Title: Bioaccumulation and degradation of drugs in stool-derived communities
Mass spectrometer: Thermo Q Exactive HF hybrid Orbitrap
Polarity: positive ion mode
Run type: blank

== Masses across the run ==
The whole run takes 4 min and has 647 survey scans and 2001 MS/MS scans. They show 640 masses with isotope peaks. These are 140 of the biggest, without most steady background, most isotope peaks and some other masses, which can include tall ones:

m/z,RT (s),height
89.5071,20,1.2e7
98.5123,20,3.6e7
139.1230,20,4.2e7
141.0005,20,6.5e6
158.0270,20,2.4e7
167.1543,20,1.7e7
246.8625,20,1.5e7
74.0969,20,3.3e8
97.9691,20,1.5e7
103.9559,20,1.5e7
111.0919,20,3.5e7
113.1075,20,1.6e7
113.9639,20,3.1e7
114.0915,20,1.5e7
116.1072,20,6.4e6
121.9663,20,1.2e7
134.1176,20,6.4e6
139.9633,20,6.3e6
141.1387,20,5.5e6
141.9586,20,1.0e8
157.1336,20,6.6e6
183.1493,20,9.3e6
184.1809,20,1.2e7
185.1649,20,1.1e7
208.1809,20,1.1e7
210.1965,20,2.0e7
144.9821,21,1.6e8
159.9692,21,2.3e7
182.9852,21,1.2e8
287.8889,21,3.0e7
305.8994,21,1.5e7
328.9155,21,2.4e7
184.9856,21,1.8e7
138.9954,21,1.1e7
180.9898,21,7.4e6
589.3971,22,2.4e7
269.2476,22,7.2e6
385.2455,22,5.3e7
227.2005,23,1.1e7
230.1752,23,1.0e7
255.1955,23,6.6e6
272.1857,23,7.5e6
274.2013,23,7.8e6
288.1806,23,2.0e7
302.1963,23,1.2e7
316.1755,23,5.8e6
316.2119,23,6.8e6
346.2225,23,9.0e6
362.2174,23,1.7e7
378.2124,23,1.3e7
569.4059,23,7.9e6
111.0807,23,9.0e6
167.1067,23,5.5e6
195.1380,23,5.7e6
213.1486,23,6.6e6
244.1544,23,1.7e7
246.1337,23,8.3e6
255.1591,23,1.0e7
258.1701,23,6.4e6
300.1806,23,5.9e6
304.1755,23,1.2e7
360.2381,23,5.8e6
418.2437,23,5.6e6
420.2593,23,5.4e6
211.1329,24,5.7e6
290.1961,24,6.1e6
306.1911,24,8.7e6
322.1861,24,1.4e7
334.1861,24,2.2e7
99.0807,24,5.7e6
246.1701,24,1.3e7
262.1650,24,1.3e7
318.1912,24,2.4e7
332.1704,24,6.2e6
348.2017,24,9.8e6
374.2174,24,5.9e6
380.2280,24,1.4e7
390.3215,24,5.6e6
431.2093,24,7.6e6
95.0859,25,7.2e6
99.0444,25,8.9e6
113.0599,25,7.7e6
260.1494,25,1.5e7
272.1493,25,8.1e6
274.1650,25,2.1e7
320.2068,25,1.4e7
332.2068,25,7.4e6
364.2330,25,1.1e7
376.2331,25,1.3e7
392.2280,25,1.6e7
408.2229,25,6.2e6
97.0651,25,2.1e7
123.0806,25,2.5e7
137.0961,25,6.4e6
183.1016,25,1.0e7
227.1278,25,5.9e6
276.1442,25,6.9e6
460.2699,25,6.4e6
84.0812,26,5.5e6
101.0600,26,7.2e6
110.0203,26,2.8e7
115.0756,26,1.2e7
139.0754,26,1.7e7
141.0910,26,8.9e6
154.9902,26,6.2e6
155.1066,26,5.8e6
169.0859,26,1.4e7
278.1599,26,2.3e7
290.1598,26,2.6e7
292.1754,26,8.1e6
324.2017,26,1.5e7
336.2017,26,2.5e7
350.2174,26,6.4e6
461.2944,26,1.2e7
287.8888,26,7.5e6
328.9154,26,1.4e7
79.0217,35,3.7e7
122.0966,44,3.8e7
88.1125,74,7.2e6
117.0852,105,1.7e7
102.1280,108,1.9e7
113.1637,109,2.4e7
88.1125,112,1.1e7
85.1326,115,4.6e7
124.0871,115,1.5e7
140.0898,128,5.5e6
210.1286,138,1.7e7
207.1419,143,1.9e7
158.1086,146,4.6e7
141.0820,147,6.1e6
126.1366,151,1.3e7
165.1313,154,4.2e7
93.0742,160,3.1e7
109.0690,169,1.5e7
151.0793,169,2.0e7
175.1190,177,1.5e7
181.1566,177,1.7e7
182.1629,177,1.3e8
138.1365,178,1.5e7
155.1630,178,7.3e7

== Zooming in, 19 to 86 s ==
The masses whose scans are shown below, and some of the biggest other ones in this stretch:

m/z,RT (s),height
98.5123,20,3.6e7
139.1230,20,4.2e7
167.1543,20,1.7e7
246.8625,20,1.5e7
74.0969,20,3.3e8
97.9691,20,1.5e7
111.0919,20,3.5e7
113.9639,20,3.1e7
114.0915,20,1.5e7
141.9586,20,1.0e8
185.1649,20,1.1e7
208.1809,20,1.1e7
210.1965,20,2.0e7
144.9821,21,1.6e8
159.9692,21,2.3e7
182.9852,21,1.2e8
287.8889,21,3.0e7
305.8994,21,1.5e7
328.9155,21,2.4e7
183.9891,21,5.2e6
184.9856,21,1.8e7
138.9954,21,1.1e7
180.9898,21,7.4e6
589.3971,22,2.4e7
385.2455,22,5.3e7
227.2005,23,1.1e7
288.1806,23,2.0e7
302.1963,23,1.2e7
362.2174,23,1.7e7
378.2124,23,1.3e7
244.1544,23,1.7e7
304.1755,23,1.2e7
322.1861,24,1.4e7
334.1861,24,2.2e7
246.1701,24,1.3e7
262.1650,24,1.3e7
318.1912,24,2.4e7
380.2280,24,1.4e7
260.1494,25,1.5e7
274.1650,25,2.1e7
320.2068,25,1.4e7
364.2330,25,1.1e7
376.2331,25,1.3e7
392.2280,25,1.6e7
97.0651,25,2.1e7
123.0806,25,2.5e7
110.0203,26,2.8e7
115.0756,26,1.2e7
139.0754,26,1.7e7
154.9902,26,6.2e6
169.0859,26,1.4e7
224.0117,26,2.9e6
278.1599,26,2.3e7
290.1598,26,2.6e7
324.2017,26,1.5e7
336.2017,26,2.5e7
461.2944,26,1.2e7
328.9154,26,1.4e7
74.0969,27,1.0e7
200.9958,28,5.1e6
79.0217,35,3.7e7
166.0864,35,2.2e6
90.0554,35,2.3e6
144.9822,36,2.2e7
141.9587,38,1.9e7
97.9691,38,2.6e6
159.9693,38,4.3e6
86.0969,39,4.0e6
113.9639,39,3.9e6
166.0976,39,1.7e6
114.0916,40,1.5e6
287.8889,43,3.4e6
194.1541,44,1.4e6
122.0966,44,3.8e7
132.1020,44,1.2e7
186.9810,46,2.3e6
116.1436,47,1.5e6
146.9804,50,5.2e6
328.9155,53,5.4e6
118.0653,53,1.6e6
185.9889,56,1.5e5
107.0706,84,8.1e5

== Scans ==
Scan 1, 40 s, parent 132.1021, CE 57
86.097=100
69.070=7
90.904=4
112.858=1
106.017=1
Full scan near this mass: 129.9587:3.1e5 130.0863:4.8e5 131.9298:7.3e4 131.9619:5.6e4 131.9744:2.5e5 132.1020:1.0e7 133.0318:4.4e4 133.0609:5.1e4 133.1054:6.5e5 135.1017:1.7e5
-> Likely formula C6H13NO2 ([M+H]+, ion C6H14NO2+). Estimated probability 0.83. Class: Carboxylic acids and derivatives.
Peak formulas, by exact mass:
m/z 69.070 C5H9+
m/z 86.097 C5H12N+

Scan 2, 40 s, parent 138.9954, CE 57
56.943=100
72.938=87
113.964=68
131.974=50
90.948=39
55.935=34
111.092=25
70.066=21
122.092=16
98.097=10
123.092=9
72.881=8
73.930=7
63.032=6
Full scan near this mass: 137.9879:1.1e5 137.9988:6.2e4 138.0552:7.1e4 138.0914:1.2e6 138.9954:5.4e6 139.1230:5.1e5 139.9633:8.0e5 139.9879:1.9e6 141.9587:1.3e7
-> Reads as inorganic or metal-containing ion. Estimated probability 0.80.

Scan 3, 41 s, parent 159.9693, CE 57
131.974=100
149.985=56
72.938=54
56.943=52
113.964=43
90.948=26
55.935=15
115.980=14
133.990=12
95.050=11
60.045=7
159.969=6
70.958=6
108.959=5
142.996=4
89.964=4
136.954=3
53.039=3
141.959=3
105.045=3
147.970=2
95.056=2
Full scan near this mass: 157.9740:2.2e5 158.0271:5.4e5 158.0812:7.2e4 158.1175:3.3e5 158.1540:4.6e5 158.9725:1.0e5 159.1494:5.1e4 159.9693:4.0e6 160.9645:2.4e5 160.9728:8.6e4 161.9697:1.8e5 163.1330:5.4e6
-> Reads as inorganic or metal-containing ion. Estimated probability 0.80.

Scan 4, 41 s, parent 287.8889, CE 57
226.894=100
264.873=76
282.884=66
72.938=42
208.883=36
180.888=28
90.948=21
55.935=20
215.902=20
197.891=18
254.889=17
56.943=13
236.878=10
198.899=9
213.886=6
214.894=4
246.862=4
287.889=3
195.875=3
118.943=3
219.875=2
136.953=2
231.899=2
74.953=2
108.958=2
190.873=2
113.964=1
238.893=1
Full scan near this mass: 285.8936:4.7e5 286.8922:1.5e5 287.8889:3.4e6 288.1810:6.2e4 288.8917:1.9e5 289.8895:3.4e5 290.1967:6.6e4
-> Reads as inorganic or metal-containing ion. Estimated probability 0.80.

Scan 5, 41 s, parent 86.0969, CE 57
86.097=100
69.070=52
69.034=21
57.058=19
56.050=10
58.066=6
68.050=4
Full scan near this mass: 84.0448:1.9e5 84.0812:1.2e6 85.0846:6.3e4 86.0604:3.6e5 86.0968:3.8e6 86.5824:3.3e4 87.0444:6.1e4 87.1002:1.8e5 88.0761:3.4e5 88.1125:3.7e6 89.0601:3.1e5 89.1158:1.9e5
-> Likely formula C5H11N ([M+H]+, ion C5H12N+). Estimated probability 0.80.
Ranked candidates for C5H11N [M+H]+:
pentan-2-imine, CCCC(C)=N 0.07
Piperidine, C1CCNCC1 0.07
other 0.86
Peak formulas, by exact mass:
m/z 56.050 C3H6N+
m/z 58.066 C3H8N+
m/z 69.070 C5H9+
m/z 86.097 C5H12N+ precursor

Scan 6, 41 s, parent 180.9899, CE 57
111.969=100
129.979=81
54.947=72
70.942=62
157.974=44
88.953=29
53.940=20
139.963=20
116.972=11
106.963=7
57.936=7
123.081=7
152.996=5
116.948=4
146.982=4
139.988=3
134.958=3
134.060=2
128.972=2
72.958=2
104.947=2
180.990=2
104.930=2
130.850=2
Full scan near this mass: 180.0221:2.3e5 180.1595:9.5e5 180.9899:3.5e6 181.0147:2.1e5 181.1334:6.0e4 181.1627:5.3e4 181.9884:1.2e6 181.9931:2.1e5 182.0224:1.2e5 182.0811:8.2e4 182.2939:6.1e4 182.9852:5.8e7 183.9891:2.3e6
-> Reads as inorganic or metal-containing ion. Estimated probability 0.80.

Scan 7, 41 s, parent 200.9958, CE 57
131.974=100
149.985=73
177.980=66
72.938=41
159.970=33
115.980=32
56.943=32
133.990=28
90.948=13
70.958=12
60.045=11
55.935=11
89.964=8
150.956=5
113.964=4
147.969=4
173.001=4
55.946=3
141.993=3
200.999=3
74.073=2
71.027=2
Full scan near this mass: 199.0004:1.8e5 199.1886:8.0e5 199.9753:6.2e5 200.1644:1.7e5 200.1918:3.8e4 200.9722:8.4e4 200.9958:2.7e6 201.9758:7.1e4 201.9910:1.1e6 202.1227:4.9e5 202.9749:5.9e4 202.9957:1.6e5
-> Reads as inorganic or metal-containing ion. Estimated probability 0.80.

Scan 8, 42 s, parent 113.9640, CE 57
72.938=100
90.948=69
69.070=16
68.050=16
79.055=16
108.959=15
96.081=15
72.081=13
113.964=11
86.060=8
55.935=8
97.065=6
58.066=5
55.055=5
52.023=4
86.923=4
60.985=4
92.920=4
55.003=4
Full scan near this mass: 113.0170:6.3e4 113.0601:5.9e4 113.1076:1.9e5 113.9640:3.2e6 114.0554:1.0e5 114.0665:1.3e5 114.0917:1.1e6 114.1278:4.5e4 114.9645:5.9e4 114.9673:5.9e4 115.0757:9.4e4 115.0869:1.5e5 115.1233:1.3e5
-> Likely iron adduct ion: FeC2H4NO+. Estimated probability 0.97.

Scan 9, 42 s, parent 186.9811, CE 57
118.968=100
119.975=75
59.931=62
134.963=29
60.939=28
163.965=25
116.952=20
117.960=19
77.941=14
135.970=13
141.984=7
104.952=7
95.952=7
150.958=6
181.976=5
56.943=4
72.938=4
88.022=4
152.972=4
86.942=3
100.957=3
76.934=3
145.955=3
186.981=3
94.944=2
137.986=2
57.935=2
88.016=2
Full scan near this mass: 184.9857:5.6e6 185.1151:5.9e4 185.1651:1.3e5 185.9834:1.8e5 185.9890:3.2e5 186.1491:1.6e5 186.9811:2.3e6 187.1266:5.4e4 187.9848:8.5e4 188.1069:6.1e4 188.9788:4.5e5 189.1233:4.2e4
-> Reads as inorganic or metal-containing ion. Estimated probability 0.80.

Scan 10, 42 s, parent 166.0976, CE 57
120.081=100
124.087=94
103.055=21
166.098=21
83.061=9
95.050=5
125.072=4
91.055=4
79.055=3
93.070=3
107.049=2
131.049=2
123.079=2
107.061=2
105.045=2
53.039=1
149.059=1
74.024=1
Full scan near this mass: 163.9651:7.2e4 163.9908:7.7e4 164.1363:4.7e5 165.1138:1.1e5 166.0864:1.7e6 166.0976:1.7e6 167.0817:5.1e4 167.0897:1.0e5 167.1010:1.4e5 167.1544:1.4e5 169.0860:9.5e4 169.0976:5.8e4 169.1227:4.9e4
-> Likely formula C8H11N3O ([M+H]+, ion C8H12N3O+).

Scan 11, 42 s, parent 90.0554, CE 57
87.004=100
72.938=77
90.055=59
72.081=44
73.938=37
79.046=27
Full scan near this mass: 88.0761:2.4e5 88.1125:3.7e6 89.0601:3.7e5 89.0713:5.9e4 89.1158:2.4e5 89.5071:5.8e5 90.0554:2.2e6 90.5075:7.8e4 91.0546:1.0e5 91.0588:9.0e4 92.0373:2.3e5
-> Composition C3H8NO2+; not identified further. This scan alone may not settle the call. Some main peaks are unassigned, so the spectrum may be mixed.

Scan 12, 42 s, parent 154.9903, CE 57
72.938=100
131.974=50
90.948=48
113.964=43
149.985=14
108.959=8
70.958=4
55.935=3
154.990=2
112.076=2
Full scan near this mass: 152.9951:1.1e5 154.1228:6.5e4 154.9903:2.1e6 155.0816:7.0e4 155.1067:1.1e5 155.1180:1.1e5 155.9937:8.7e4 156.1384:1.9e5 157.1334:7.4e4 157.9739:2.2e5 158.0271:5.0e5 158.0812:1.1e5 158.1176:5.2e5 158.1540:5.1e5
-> Reads as inorganic or metal-containing ion. Estimated probability 0.80.

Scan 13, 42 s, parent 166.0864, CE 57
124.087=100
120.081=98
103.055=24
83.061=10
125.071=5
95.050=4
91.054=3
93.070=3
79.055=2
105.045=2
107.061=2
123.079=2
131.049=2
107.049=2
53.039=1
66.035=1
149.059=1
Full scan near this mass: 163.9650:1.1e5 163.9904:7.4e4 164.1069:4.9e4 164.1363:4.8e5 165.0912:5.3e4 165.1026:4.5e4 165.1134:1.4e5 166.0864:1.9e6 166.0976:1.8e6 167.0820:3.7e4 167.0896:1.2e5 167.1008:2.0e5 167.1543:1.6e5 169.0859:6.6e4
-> Likely Phenylalanine, NC(Cc1ccccc1)C(=O)O (C9H11NO2, [M+H]+). Estimated probability 0.89. Class: Carboxylic acids and derivatives.
Ranked candidates for C9H11NO2 [M+H]+:
Phenylalanine, NC(Cc1ccccc1)C(=O)O 0.89
other 0.11
Peak formulas, by exact mass:
m/z 95.050 C6H7O+
m/z 103.055 C8H7+
m/z 120.081 C8H10N+ phenylalanine immonium

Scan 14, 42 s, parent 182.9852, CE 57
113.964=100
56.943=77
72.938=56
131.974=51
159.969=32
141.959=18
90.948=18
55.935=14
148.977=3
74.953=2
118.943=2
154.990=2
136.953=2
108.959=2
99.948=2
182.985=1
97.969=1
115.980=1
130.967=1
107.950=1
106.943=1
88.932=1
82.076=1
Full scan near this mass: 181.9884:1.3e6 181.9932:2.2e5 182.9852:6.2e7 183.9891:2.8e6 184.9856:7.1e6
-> Reads as inorganic or metal-containing ion. Estimated probability 0.80.

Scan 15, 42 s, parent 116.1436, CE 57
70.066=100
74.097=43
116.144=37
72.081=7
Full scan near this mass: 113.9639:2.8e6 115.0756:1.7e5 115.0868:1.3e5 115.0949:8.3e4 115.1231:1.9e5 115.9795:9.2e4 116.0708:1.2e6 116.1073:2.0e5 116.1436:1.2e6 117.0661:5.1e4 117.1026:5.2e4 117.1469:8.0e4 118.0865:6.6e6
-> Likely formula C7H17N ([M+H]+, ion C7H18N+). Some main peaks are unassigned, so the spectrum may be mixed. The spectrum may be mixed.

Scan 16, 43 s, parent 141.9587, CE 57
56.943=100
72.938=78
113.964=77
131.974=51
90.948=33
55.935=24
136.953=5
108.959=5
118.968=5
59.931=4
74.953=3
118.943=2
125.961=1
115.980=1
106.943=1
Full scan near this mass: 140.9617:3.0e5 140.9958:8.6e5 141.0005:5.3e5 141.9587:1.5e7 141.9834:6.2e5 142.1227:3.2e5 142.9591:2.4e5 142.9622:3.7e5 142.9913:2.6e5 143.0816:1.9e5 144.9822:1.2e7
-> Reads as inorganic or metal-containing ion. Estimated probability 0.80.

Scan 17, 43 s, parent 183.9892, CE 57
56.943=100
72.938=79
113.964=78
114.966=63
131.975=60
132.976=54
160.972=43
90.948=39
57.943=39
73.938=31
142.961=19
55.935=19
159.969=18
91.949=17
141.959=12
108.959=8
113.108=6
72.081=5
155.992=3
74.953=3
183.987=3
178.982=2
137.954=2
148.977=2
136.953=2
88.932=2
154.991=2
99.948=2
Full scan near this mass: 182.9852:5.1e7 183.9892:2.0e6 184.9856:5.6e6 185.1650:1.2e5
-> Reads as inorganic or metal-containing ion. Estimated probability 0.80.

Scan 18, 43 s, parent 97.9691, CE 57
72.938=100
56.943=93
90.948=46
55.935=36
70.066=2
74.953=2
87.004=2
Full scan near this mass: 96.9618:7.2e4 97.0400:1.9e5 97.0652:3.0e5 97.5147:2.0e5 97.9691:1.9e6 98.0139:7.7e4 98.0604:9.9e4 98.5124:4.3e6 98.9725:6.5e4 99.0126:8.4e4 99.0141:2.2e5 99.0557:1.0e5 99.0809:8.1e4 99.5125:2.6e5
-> Reads as inorganic or metal-containing ion. Estimated probability 0.80.

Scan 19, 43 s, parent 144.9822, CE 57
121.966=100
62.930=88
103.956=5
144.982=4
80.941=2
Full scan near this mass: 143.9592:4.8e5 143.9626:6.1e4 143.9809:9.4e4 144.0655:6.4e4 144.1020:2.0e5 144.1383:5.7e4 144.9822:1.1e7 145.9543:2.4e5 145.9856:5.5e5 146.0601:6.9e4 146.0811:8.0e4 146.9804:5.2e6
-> Reads as inorganic or metal-containing ion. Estimated probability 0.80.

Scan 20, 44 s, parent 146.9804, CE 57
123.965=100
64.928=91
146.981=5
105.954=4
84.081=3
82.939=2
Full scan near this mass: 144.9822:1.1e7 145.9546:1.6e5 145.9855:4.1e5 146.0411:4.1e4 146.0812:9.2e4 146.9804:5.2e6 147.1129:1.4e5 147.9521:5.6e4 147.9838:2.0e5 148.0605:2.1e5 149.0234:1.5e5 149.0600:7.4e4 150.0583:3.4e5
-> Reads as inorganic or metal-containing ion. Estimated probability 0.80.

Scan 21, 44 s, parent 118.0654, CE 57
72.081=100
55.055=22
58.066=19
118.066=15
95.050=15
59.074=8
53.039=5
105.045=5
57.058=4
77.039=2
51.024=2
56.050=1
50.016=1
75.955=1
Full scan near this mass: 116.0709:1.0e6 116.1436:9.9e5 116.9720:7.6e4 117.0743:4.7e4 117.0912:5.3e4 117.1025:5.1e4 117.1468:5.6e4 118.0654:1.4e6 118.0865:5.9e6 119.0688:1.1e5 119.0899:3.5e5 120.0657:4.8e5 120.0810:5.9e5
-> Composition C8H8N+; not identified further. Some main peaks are unassigned, so the spectrum may be mixed. The spectrum may be mixed.

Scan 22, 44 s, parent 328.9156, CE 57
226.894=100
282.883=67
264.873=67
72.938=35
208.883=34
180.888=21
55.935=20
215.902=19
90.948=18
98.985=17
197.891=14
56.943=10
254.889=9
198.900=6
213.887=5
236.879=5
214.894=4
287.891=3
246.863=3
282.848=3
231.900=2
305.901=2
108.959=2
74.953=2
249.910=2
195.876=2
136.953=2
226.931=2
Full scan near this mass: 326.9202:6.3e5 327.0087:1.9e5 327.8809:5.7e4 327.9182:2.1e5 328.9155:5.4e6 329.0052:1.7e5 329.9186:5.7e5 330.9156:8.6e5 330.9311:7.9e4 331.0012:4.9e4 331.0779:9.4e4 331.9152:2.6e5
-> Reads as inorganic or metal-containing ion. Estimated probability 0.80.

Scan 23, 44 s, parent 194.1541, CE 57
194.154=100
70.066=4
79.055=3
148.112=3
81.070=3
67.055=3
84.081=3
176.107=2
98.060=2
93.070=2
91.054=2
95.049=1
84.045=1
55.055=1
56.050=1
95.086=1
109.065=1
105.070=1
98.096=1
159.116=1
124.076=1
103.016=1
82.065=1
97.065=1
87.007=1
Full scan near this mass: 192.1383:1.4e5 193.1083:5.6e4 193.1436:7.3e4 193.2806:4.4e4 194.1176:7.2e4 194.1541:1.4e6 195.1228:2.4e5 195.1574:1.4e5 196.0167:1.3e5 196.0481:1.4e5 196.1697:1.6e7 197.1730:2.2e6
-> Likely formula C12H19NO ([M+H]+, ion C12H20NO+). Estimated probability 0.82.
Ranked candidates for C12H19NO [M+H]+:
1-azatricyclo[7.3.1.05,13]tridecan-2-one, O=C1CCC2CCCC3CCCN1C32 0.15
4-methyl-9-azatricyclo[7.3.0.03,5]dodecan-8-one, CC1C2CCC(=O)N3CCCC3CC12 0.06
C=CCC1CCCC(=O)N2CCCC12 0.05
other 0.74
Peak formulas, by exact mass:
m/z 55.055 C4H7+
m/z 56.050 C3H6N+
m/z 67.055 C5H7+
m/z 70.066 C4H8N+
m/z 79.055 C6H7+
m/z 81.070 C6H9+
m/z 82.065 C5H8N+
m/z 84.045 C4H6NO+
m/z 84.081 C5H10N+
m/z 91.054 C7H7+
m/z 93.070 C7H9+
m/z 95.049 C6H7O+
m/z 95.086 C7H11+
m/z 97.065 C6H9O+
m/z 98.060 C5H8NO+
m/z 98.096 C6H12N+
m/z 105.070 C8H9+
m/z 109.065 C7H9O+
m/z 124.076 C7H10NO+
m/z 148.112 C10H14N+
m/z 194.154 C12H20NO+ precursor

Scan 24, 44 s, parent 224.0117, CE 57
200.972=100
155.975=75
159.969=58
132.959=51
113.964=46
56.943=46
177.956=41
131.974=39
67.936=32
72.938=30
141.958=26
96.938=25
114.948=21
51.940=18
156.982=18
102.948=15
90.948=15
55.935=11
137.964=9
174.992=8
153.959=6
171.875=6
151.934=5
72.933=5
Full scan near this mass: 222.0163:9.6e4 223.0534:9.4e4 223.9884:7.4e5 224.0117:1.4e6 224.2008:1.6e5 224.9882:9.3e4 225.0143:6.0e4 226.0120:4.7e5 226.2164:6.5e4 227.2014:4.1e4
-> Reads as inorganic or metal-containing ion. Estimated probability 0.80.

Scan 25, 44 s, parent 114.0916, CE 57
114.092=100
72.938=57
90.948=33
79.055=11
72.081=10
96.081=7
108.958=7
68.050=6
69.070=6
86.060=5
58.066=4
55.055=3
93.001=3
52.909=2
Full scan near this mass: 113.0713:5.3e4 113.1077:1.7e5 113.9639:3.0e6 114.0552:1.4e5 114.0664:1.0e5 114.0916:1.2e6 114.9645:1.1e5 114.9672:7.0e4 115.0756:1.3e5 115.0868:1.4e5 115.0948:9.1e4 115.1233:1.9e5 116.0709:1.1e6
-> Tentative composition C6H12NO+. The spectrum may be mixed.

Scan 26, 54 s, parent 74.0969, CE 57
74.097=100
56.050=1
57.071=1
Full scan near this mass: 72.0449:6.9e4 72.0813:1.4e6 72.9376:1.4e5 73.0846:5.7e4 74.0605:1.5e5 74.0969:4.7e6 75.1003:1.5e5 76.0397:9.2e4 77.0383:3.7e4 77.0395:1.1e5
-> Tentative composition C4H12N+.

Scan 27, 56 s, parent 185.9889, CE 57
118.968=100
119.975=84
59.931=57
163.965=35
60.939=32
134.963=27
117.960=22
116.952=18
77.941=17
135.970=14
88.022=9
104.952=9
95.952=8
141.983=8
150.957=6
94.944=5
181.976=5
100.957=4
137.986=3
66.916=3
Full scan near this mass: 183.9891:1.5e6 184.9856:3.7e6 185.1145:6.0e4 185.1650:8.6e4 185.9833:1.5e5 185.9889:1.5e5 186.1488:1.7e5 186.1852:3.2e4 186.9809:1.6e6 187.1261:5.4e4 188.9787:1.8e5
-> Reads as inorganic or metal-containing ion. Estimated probability 0.80. The spectrum may be mixed.

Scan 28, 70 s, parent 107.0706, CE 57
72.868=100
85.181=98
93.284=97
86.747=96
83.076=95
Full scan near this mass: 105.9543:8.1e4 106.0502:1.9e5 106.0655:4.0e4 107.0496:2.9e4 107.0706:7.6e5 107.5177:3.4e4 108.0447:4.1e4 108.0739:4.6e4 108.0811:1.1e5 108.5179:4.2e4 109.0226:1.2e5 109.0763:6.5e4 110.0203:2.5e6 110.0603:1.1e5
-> Tentative composition C4H11O3+. Possibly formed in the source. Some main peaks are unassigned, so the spectrum may be mixed.

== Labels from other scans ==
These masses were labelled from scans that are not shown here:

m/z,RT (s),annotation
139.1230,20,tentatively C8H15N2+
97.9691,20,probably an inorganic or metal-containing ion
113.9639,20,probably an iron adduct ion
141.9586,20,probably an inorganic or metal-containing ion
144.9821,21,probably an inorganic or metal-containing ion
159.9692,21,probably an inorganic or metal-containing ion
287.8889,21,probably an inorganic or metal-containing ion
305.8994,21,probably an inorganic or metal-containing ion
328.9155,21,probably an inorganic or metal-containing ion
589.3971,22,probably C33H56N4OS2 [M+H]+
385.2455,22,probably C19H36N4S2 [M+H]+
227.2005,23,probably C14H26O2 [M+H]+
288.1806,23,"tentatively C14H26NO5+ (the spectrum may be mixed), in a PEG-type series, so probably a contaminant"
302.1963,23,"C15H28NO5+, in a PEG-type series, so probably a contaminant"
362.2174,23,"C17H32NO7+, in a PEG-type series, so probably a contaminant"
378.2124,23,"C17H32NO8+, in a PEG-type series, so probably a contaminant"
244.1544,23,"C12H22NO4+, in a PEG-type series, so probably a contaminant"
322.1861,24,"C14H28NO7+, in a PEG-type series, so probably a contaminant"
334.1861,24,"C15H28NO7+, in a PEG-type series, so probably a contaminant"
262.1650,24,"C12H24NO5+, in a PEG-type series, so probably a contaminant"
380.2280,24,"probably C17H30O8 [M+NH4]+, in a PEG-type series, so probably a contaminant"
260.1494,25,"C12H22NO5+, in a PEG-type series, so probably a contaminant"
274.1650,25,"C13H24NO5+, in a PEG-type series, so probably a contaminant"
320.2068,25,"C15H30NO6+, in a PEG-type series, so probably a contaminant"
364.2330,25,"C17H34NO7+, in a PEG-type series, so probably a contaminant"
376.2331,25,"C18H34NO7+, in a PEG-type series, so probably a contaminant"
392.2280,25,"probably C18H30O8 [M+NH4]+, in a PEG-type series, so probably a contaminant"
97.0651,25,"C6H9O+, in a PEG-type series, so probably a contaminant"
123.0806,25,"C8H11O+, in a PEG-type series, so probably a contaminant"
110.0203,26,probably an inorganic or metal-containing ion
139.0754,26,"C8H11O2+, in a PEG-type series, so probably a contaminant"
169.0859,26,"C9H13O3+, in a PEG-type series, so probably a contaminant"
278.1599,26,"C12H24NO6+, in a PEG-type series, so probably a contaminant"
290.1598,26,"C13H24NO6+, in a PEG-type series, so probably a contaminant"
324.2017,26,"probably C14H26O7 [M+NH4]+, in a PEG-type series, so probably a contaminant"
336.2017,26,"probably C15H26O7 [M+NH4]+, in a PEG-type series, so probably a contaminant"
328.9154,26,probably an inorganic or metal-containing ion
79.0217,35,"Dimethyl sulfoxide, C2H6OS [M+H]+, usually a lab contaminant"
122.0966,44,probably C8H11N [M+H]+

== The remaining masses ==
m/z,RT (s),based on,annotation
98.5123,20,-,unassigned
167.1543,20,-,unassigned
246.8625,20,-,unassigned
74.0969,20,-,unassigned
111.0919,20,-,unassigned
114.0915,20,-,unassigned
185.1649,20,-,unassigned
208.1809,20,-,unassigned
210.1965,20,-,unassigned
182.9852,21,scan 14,probably an inorganic or metal-containing ion
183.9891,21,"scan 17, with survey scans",probably an isotope peak of 182.9852
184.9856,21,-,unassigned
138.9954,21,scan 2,probably an inorganic or metal-containing ion
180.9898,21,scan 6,probably an inorganic or metal-containing ion
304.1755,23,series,"likely an ethoxylated polymer, one of a series with steps of C2H4O"
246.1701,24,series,"likely an ethoxylated polymer, one of a series with steps of C2H4O"
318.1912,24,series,"likely an ethoxylated polymer, one of a series with steps of C2H4O"
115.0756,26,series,"likely an ethoxylated polymer, one of a series with steps of C2H4O"
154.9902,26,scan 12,probably an inorganic or metal-containing ion
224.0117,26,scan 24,probably an inorganic or metal-containing ion
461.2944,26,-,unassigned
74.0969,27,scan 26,tentatively C4H12N+
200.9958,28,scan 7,probably an inorganic or metal-containing ion
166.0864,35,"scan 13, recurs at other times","likely Phenylalanine, C9H11NO2 [M+H]+ (perhaps background, or a peak's tail)"
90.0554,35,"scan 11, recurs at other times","probably C3H8NO2+ (the spectrum may be mixed) (perhaps background, or a peak's tail)"
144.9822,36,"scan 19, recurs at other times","probably an inorganic or metal-containing ion (perhaps background, or a peak's tail)"
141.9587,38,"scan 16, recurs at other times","probably an inorganic or metal-containing ion (perhaps background, or a peak's tail)"
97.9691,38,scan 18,probably an inorganic or metal-containing ion
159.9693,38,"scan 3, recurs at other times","probably an inorganic or metal-containing ion (perhaps background, or a peak's tail)"
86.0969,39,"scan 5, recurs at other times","probably C5H11N [M+H]+ (perhaps background, or a peak's tail)"
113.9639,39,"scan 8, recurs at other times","probably an iron adduct ion (perhaps background, or a peak's tail)"
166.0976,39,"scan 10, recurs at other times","probably C8H11N3O [M+H]+ (perhaps background, or a peak's tail)"
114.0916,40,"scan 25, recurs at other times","tentatively C6H12NO+ (the spectrum may be mixed) (perhaps background, or a peak's tail)"
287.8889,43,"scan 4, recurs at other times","probably an inorganic or metal-containing ion (perhaps background, or a peak's tail)"
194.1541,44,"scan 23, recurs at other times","probably C12H19NO [M+H]+ (perhaps background, or a peak's tail)"
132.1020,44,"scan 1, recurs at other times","probably C6H13NO2 [M+H]+ (perhaps background, or a peak's tail)"
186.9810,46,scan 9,probably an inorganic or metal-containing ion
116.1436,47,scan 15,probably C7H17N [M+H]+ (the spectrum may be mixed)
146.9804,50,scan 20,probably an inorganic or metal-containing ion
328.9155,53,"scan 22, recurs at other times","probably an inorganic or metal-containing ion (perhaps background, or a peak's tail)"
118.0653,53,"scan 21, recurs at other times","probably C8H8N+ (the spectrum may be mixed) (perhaps background, or a peak's tail)"
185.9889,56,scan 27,probably an inorganic or metal-containing ion
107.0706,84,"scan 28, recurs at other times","tentatively C4H11O3+ (the spectrum may be mixed) (perhaps background, or a peak's tail)"